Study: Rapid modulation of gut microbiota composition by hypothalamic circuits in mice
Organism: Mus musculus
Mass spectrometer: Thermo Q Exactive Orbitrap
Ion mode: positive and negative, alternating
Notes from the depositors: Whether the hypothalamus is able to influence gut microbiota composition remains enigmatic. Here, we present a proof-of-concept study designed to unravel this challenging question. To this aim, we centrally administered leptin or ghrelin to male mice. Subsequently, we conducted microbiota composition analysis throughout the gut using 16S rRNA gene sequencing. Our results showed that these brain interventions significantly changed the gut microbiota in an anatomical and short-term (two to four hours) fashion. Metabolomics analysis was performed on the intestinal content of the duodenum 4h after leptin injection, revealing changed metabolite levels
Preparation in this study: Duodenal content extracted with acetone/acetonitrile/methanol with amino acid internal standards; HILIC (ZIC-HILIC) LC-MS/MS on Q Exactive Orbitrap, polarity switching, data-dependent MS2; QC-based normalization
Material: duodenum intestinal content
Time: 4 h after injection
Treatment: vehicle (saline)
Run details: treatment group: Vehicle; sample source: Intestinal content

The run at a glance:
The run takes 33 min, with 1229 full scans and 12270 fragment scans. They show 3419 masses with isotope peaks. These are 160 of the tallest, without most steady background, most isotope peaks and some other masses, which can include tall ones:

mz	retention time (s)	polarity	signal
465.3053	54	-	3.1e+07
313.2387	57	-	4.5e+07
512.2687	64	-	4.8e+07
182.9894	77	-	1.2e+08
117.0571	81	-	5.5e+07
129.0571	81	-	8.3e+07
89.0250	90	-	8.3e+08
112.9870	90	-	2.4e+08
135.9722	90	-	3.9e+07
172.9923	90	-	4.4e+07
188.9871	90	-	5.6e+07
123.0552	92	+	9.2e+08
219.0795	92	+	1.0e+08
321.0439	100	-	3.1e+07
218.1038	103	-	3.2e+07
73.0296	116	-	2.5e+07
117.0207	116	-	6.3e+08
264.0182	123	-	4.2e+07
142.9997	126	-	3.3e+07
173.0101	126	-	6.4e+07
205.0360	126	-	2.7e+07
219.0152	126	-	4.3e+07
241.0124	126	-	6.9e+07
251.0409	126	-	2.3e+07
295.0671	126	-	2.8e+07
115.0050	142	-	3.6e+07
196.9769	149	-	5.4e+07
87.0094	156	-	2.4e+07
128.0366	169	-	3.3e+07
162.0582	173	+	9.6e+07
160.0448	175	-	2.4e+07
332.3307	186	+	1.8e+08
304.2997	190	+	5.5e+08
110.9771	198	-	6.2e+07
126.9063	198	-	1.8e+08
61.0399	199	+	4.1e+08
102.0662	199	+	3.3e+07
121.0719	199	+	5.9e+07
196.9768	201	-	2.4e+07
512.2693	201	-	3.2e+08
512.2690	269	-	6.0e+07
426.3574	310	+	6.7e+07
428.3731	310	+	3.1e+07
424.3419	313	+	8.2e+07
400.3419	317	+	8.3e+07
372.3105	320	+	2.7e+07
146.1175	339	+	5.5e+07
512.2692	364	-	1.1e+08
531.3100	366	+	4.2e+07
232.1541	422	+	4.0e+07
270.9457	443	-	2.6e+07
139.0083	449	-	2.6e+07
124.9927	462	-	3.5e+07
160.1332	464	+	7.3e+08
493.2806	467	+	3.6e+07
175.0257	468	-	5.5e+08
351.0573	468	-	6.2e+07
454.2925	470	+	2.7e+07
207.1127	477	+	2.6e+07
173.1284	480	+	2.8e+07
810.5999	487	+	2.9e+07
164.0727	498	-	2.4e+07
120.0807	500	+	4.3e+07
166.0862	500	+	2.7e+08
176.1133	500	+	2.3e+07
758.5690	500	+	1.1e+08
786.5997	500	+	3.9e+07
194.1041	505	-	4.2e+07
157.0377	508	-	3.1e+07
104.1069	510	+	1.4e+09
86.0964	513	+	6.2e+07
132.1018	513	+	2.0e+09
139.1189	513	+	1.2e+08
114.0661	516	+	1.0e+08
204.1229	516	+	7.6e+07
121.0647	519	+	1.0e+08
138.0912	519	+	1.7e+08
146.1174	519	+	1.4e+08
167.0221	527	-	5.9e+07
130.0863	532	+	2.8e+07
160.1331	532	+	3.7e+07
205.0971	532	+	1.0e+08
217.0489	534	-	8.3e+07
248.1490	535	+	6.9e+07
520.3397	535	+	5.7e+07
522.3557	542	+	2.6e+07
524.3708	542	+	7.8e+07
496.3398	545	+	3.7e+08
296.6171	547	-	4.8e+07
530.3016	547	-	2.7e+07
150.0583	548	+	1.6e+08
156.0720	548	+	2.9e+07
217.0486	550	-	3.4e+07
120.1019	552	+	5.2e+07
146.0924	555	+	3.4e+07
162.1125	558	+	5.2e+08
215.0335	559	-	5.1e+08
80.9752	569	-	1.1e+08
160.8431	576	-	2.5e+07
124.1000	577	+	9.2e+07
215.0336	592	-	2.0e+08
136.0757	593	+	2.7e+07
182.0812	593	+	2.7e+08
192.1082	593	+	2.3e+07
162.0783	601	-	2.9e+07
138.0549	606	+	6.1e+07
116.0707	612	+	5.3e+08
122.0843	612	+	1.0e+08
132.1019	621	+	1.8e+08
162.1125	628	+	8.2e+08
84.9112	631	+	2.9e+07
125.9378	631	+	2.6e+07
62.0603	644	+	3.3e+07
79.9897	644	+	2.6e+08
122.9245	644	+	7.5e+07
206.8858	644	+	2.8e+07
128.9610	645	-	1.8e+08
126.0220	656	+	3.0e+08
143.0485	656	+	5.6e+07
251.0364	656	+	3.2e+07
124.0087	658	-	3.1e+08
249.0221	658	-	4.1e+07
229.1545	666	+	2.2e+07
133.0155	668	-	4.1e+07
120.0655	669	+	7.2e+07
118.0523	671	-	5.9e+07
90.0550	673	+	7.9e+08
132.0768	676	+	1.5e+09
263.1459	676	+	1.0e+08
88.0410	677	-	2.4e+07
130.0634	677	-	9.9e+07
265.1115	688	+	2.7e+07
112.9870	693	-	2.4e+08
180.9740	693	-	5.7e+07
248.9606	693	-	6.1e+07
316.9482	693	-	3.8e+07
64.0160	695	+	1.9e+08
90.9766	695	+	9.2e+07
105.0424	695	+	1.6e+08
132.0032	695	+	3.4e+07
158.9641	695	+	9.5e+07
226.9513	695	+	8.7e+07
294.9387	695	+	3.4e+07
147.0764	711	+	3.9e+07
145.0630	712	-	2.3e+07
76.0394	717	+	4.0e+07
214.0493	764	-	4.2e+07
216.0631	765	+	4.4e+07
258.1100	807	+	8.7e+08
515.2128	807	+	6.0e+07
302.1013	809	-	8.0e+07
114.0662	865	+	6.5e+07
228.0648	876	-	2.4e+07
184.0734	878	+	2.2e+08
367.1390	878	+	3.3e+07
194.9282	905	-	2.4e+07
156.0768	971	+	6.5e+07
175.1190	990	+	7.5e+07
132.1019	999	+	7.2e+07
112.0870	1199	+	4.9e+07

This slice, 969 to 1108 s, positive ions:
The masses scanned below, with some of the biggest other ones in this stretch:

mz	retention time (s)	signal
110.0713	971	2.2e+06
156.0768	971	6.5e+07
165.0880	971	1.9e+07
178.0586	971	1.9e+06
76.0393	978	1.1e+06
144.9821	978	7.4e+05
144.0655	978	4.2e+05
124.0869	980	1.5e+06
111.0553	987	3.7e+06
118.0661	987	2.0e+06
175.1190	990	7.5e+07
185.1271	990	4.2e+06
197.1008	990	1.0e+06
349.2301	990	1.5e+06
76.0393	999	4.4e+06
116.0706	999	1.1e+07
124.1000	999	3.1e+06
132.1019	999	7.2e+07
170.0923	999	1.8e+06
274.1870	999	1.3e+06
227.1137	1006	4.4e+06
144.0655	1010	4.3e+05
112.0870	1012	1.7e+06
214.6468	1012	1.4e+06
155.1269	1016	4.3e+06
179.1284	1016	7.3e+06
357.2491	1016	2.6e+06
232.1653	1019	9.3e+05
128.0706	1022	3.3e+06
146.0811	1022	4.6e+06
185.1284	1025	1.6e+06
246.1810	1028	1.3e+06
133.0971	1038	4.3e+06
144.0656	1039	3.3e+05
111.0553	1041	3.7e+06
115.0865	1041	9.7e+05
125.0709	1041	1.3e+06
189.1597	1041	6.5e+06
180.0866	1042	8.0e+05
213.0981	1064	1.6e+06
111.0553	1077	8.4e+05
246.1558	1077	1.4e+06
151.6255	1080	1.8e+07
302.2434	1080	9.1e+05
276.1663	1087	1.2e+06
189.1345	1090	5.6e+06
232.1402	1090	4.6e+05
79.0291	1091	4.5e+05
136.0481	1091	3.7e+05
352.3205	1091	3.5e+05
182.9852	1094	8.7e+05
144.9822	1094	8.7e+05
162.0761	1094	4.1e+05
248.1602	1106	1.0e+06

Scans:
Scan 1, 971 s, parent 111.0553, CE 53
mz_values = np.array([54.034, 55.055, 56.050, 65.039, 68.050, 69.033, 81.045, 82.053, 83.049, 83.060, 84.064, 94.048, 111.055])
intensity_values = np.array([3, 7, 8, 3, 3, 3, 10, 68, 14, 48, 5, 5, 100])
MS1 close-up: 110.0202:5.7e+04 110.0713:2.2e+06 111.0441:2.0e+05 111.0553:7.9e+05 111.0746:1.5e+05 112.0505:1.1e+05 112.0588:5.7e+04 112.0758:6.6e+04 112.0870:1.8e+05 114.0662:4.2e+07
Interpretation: Likely Imidazole-4-acetaldehyde, O=CCc1c[nH]cn1 (C5H6N2O, [M+H]+). Likely class: Azoles.
Peaks:
  m/z 54.034 C3H4N+ (loss of C2H3NO)
  m/z 55.055 C4H7+ (loss of CN2O)
  m/z 56.050 C3H6N+ (loss of C2HNO)
  m/z 68.050 C4H6N+ (loss of HNCO)
  m/z 69.033 C4H5O+ (loss of CH2N2)
  m/z 81.045 C4H5N2+ (loss of CH2O)
  m/z 83.060 C4H7N2+ (loss of CO)
  m/z 111.055 precursor
Possible structures for C5H6N2O [M+H]+ (probability):
  Imidazole-4-acetaldehyde, O=CCc1c[nH]cn1 0.81
  other 0.19

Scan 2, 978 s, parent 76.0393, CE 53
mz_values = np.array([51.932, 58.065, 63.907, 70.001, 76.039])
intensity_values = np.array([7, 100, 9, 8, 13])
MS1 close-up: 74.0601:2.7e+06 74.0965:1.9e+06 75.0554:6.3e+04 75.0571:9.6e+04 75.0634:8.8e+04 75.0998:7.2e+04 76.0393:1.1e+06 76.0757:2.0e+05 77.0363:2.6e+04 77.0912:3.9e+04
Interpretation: Best ion formula, uncertain: C2H6NO2+. Much of the strong signal is not assigned to this ion.

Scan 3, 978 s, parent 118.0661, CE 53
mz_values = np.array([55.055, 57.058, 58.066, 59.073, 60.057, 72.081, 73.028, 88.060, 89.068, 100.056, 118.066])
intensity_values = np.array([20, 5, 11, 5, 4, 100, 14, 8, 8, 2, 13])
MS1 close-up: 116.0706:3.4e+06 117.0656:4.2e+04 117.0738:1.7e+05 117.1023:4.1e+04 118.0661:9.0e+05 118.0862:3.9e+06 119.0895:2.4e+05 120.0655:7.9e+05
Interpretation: Formula: undetermined. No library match. The spectrum may be mixed.

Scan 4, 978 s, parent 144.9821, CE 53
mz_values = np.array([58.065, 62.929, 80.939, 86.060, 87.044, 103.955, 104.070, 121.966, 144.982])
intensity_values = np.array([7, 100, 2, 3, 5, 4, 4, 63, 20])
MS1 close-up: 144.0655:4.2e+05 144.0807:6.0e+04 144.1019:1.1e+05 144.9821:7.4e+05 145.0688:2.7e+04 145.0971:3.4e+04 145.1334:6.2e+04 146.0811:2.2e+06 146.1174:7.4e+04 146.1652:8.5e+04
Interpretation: Likely inorganic or metal-containing ion.

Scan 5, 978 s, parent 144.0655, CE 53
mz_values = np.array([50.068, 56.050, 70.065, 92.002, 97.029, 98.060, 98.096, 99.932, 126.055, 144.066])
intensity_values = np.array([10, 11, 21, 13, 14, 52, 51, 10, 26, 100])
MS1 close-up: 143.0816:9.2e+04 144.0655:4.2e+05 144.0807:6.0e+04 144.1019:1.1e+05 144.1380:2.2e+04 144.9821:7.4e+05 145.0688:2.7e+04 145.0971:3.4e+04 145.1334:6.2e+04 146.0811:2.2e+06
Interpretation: Composition C6H10NO3+; not identified further.
Peaks:
  m/z 56.050 C3H6N+ (loss of C3H4O3)
  m/z 70.065 C4H8N+ (loss of C2H2O3)
  m/z 97.029 C5H5O2+ (loss of CH5NO)
  m/z 98.060 C5H8NO+ (loss of CH2O2)
  m/z 126.055 C6H8NO2+ (loss of H2O)
  m/z 144.066 precursor

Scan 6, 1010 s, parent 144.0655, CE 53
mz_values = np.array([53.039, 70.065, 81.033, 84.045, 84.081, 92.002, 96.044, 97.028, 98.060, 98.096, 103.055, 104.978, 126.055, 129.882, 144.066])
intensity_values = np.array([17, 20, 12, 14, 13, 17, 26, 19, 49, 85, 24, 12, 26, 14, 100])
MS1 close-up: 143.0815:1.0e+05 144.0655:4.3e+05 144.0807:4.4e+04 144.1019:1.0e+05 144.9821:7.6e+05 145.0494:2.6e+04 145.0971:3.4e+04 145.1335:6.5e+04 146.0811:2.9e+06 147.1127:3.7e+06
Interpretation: Composition C6H10NO3+; not identified further.
Peaks:
  m/z 53.039 C4H5+ (loss of C2H5NO3)
  m/z 70.065 C4H8N+ (loss of C2H2O3)
  m/z 81.033 C5H5O+ (loss of CH5NO2)
  m/z 84.045 C4H6NO+ (loss of C2H4O2)
  m/z 96.044 C5H6NO+ (loss of CH4O2)
  m/z 97.028 C5H5O2+ (loss of CH5NO)
  m/z 98.060 C5H8NO+ (loss of CH2O2)
  m/z 126.055 C6H8NO2+ (loss of H2O)
  m/z 144.066 precursor

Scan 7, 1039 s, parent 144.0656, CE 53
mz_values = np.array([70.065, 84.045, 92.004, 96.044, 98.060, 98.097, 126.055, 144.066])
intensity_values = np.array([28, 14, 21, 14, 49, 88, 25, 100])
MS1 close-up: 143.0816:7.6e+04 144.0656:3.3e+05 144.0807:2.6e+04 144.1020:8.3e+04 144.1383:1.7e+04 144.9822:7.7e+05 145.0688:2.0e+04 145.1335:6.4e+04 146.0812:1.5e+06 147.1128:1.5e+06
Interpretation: Composition C6H10NO3+; not identified further.
Peaks:
  m/z 70.065 C4H8N+ (loss of C2H2O3)
  m/z 84.045 C4H6NO+ (loss of C2H4O2)
  m/z 96.044 C5H6NO+ (loss of CH4O2)
  m/z 98.060 C5H8NO+ (loss of CH2O2)
  m/z 126.055 C6H8NO2+ (loss of H2O)
  m/z 144.066 precursor

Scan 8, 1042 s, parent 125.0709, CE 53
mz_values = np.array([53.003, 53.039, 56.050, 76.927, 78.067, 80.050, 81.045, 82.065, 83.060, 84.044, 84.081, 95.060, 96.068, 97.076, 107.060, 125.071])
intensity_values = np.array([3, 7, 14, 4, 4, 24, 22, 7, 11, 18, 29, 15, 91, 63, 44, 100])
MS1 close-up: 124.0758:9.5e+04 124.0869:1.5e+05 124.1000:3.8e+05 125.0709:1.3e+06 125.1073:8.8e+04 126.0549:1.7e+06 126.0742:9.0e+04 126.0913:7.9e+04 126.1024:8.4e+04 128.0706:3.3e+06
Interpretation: Likely formula C6H8N2O ([M+H]+, ion C6H9N2O+).
Peaks:
  m/z 53.039 C4H5+ (loss of C2H4N2O)
  m/z 56.050 C3H6N+ (loss of C3H3NO)
  m/z 80.050 C5H6N+ (loss of CH3NO)
  m/z 81.045 C4H5N2+ (loss of C2H4O)
  m/z 82.065 C5H8N+ (loss of HNCO)
  m/z 83.060 C4H7N2+ (loss of C2H2O)
  m/z 84.044 C4H6NO+ (loss of C2H3N)
  m/z 95.060 C5H7N2+ (loss of CH2O)
  m/z 97.076 C5H9N2+ (loss of CO)
  m/z 107.060 C6H7N2+ (loss of H2O)
  m/z 125.071 precursor

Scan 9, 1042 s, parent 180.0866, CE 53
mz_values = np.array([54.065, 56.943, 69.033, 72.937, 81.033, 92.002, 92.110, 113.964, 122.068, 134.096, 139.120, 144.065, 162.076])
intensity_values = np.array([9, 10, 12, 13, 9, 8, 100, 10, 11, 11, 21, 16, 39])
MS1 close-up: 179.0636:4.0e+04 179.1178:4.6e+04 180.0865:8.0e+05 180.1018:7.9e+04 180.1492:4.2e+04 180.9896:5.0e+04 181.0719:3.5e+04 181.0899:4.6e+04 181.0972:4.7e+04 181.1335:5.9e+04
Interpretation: Composition C6H14NO5+; not identified further. Much of the strong signal is not assigned to this ion.

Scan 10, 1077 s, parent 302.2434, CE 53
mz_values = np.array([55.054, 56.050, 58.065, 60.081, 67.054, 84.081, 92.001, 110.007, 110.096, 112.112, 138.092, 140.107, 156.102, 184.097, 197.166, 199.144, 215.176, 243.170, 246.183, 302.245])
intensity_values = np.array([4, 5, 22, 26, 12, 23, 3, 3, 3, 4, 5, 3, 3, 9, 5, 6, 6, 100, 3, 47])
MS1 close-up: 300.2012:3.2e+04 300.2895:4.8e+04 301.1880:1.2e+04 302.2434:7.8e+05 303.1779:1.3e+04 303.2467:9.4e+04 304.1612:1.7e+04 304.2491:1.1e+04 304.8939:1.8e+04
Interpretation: Composition C15H32N3O3+; not identified further. Likely class: Carboxylic acids and derivatives.
Peaks:
  m/z 55.054 C4H7+
  m/z 56.050 C3H6N+
  m/z 58.065 C3H8N+
  m/z 60.081 C3H10N+
  m/z 67.054 C5H7+
  m/z 84.081 C5H10N+
  m/z 138.092 C8H12NO+
  m/z 197.166 C11H21N2O+
  m/z 199.144 C10H19N2O2+
  m/z 215.176 C11H23N2O2+ (loss of C4H9NO)
  m/z 243.170 C12H23N2O3+ (loss of C3H9N)
  m/z 302.245 precursor

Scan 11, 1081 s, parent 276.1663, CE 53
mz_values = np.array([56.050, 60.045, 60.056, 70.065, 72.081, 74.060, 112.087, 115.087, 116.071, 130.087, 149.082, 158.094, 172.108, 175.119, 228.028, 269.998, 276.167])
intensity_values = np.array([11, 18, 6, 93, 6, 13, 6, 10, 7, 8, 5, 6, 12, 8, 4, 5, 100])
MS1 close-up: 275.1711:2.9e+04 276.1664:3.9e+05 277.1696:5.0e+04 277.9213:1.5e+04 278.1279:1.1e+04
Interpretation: Likely formula C10H21N5O4 ([M+H]+, ion C10H22N5O4+). Likely class: Carboxylic acids and derivatives.
Peaks:
  m/z 56.050 C3H6N+
  m/z 60.045 C2H6NO+
  m/z 70.065 C4H8N+
  m/z 72.081 C4H10N+
  m/z 74.060 C3H8NO+
  m/z 112.087 C5H10N3+
  m/z 115.087 C5H11N2O+
  m/z 116.071 C5H10NO2+
  m/z 130.087 C6H12NO2+
  m/z 172.108 C7H14N3O2+
  m/z 175.119 C6H15N4O2+
  m/z 276.167 precursor

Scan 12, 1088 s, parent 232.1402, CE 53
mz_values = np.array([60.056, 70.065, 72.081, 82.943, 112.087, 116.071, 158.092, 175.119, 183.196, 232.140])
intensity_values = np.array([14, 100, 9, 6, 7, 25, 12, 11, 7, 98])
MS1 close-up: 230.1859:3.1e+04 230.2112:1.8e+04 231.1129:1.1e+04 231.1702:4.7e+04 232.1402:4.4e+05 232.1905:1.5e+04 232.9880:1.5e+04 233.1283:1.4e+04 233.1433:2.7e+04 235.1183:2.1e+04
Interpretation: Likely formula C8H17N5O3 ([M+H]+, ion C8H18N5O3+). Likely class: Carboxylic acids and derivatives.
Peaks:
  m/z 70.065 C4H8N+
  m/z 72.081 C4H10N+
  m/z 112.087 C5H10N3+
  m/z 116.071 C5H10NO2+
  m/z 158.092 C6H12N3O2+ (loss of C2H6N2O)
  m/z 175.119 C6H15N4O2+ (loss of C2H3NO)
  m/z 232.140 precursor

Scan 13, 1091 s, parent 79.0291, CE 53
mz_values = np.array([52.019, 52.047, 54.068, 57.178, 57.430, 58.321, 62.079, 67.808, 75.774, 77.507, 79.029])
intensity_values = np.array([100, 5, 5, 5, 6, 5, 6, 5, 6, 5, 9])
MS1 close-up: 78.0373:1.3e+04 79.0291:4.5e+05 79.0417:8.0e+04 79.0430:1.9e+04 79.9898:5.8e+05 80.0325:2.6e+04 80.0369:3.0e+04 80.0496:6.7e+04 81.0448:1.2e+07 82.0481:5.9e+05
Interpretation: Composition C4H3N2+; not identified further.
Peaks:
  m/z 52.019 C3H2N+ (loss of HCN)
  m/z 79.029 precursor

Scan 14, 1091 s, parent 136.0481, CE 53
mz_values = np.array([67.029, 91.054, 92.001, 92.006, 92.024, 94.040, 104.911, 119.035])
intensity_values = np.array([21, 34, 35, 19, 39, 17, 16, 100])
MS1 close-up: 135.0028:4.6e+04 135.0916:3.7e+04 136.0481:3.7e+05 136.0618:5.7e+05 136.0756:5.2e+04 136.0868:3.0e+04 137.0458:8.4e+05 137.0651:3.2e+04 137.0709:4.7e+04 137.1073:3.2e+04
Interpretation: Composition C4H7N3NaO+; not identified further. Another ion of the same compound would help confirm this. The spectrum may be mixed.

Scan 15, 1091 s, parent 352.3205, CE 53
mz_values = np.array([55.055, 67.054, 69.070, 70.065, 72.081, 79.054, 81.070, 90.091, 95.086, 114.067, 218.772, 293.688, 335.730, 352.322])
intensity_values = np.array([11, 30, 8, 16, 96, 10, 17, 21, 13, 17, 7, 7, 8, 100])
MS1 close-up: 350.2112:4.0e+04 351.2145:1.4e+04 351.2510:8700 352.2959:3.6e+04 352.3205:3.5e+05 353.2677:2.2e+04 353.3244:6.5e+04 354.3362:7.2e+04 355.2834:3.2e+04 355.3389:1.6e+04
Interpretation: Tentatively 2-(dimethylamino)ethyl (9Z,12Z)-octadeca-9,12-dienoate, CCCCCC=CCC=CCCCCCCCC(=O)OCCN(C)C or a related isomer (C22H41NO2, [M+H]+). Likely class: Fatty Acyls.
Peaks:
  m/z 55.055 C4H7+
  m/z 67.054 C5H7+
  m/z 69.070 C5H9+
  m/z 70.065 C4H8N+
  m/z 72.081 C4H10N+
  m/z 79.054 C6H7+
  m/z 81.070 C6H9+
  m/z 90.091 C4H12NO+
  m/z 95.086 C7H11+
  m/z 352.322 precursor

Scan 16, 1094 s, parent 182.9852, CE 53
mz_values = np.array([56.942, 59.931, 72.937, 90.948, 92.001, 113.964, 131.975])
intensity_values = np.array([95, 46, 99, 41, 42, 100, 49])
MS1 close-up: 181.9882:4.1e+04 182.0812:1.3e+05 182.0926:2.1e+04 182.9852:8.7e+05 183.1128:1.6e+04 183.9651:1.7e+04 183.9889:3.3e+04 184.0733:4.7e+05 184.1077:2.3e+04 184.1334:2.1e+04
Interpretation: Likely inorganic or metal-containing ion.

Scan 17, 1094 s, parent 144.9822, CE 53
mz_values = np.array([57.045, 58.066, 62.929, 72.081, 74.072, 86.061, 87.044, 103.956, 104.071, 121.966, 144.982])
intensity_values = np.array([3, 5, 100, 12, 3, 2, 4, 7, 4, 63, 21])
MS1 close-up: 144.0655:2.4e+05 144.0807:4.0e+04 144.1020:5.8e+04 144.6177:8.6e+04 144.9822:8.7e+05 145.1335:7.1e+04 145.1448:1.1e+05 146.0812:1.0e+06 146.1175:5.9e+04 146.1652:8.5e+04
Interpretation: Likely inorganic or metal-containing ion.

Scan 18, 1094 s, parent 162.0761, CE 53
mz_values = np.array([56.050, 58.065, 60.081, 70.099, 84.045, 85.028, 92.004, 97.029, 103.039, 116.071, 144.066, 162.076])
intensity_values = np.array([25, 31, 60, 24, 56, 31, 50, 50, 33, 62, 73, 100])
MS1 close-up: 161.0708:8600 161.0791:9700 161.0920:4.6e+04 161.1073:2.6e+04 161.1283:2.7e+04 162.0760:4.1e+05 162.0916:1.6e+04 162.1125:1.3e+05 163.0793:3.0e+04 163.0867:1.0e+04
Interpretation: Composition C6H12NO4+; not identified further.
Peaks:
  m/z 56.050 C3H6N+
  m/z 58.065 C3H8N+
  m/z 60.081 C3H10N+
  m/z 84.045 C4H6NO+ (loss of C2H6O3)
  m/z 85.028 C4H5O2+ (loss of C2H7NO2)
  m/z 97.029 C5H5O2+
  m/z 103.039 C4H7O3+ (loss of C2H5NO)
  m/z 116.071 C5H10NO2+ (loss of CH2O2)
  m/z 144.066 C6H10NO3+ (loss of H2O)
  m/z 162.076 precursor
Possible structures (probability):
  6-oxa-8-azabicyclo[3.2.1]octane-2,3,4-triol, OC1C2COC(N2)C(O)C1O as [M+H]+ 0.26
  8-oxa-6-azabicyclo[3.2.1]octane-2,3,4-triol, OC1C2CNC(O2)C(O)C1O as [M+H]+ 0.06
  Glucosamine, NC1C(O)OC(CO)C(O)C1O as [M+H-H2O]+ 0.05
  4-amino-6,8-dioxabicyclo[3.2.1]octane-2,3-diol, NC1C2OCC(O2)C(O)C1O as [M+H]+ 0.04
  methyl glutamate, COC(=O)C(N)CCC(=O)O as [M+H]+ 0.03
  other 0.56

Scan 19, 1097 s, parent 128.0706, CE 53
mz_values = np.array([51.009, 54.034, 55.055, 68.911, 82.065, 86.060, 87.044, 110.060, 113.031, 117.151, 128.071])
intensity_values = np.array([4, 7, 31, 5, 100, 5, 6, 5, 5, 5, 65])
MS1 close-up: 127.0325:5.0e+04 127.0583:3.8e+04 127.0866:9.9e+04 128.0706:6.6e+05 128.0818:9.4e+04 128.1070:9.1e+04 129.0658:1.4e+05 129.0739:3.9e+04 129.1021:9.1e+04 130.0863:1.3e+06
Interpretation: Composition C6H10NO2+; not identified further.
Peaks:
  m/z 54.034 C3H4N+ (loss of C3H6O2)
  m/z 55.055 C4H7+ (loss of C2H3NO2)
  m/z 82.065 C5H8N+ (loss of CH2O2)
  m/z 86.060 C4H8NO+ (loss of C2H2O)
  m/z 87.044 C4H7O2+ (loss of C2H3N)
  m/z 110.060 C6H8NO+ (loss of H2O)
  m/z 128.071 precursor

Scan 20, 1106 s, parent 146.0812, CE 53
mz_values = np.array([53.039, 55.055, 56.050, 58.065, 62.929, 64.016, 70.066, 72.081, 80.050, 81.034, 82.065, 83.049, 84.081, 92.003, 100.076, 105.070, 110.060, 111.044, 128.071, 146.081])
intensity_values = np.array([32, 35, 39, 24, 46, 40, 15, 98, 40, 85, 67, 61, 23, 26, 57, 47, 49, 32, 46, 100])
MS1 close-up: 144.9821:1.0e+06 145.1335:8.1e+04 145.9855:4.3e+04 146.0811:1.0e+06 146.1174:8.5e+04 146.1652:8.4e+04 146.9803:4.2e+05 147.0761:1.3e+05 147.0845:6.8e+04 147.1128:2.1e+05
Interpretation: Composition C6H12NO3+; not identified further.
Peaks:
  m/z 53.039 C4H5+ (loss of C2H7NO3)
  m/z 55.055 C4H7+ (loss of C2H5NO3)
  m/z 56.050 C3H6N+ (loss of C3H6O3)
  m/z 58.065 C3H8N+ (loss of C3H4O3)
  m/z 70.066 C4H8N+ (loss of C2H4O3)
  m/z 72.081 C4H10N+ (loss of C2H2O3)
  m/z 80.050 C5H6N+
  m/z 81.034 C5H5O+
  m/z 82.065 C5H8N+ (loss of CH2O2 + H2O)
  m/z 83.049 C5H7O+ (loss of CH5NO2)
  m/z 84.081 C5H10N+ (loss of CH2O3)
  m/z 100.076 C5H10NO+ (loss of CH2O2)
  m/z 110.060 C6H8NO+ (loss of 2 H2O)
  m/z 111.044 C6H7O2+ (loss of H2O + NH3)
  m/z 128.071 C6H10NO2+ (loss of H2O)
  m/z 146.081 precursor

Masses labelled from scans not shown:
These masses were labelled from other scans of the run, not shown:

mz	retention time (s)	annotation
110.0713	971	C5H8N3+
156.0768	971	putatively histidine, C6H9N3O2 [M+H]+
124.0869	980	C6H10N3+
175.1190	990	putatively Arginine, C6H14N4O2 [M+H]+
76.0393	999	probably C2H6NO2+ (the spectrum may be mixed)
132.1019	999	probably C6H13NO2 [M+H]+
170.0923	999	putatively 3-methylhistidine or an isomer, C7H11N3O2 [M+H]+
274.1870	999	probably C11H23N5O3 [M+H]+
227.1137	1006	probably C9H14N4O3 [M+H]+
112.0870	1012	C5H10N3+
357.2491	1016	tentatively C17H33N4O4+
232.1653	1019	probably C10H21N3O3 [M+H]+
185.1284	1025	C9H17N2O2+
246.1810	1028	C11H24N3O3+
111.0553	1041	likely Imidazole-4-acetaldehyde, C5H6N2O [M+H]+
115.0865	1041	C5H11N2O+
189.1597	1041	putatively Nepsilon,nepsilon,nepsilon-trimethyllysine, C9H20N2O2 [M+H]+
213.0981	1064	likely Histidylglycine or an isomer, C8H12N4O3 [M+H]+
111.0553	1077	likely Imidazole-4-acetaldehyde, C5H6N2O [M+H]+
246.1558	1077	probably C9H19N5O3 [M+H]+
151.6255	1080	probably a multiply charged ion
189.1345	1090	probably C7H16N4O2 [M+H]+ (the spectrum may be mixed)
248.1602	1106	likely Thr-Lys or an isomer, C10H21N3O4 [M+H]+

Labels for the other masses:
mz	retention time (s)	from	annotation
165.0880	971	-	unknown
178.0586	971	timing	probably [M+Na]+ of the molecule that gives 156.0768 (putatively histidine)
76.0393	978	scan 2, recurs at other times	tentatively C2H6NO2+ (the spectrum may be mixed) (perhaps background, or a peak's tail)
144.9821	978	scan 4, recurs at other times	probably an inorganic or metal-containing ion (perhaps background, or a peak's tail)
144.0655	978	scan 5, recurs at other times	C6H10NO3+ (perhaps background, or a peak's tail)
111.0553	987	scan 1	likely Imidazole-4-acetaldehyde, C5H6N2O [M+H]+
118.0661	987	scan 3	unknown
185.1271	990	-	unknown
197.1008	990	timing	probably [M+Na]+ of the molecule that gives 175.1190 (putatively Arginine)
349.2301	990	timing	probably [2M+H]+ of the molecule that gives 175.1190 (putatively Arginine)
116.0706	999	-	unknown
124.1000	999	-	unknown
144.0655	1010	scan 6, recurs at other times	C6H10NO3+ (perhaps background, or a peak's tail)
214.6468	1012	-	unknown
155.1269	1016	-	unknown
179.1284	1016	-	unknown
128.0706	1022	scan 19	C6H10NO2+
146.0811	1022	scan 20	C6H12NO3+
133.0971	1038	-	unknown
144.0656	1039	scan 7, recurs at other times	C6H10NO3+ (perhaps background, or a peak's tail)
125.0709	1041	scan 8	probably C6H8N2O [M+H]+
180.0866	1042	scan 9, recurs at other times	probably C6H14NO5+ (the spectrum may be mixed) (perhaps background, or a peak's tail)
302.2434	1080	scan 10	C15H32N3O3+
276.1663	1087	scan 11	probably C10H21N5O4 [M+H]+
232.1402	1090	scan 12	probably C8H17N5O3 [M+H]+
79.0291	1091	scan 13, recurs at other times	C4H3N2+ (perhaps background, or a peak's tail)
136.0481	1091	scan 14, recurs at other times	probably C4H7N3NaO+ (the spectrum may be mixed) (perhaps background, or a peak's tail)
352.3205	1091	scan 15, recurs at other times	tentatively 2-(dimethylamino)ethyl (9Z,12Z)-octadeca-9,12-dienoate or an isomer, C22H41NO2 [M+H]+ (perhaps background, or a peak's tail)
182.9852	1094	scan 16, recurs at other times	probably an inorganic or metal-containing ion (perhaps background, or a peak's tail)
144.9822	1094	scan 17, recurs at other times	probably an inorganic or metal-containing ion (perhaps background, or a peak's tail)
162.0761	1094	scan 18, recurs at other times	C6H12NO4+ (perhaps background, or a peak's tail)

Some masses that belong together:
- At 971 s, 2 masses probably come from one molecule, putatively histidine (C6H9N3O2): 156.0768 [M+H]+ and 178.0586 [M+Na]+.
- At 990 s, 3 masses probably come from one molecule, putatively Arginine (C6H14N4O2): 175.1190 [M+H]+, 197.1008 [M+Na]+ and 349.2301 [2M+H]+.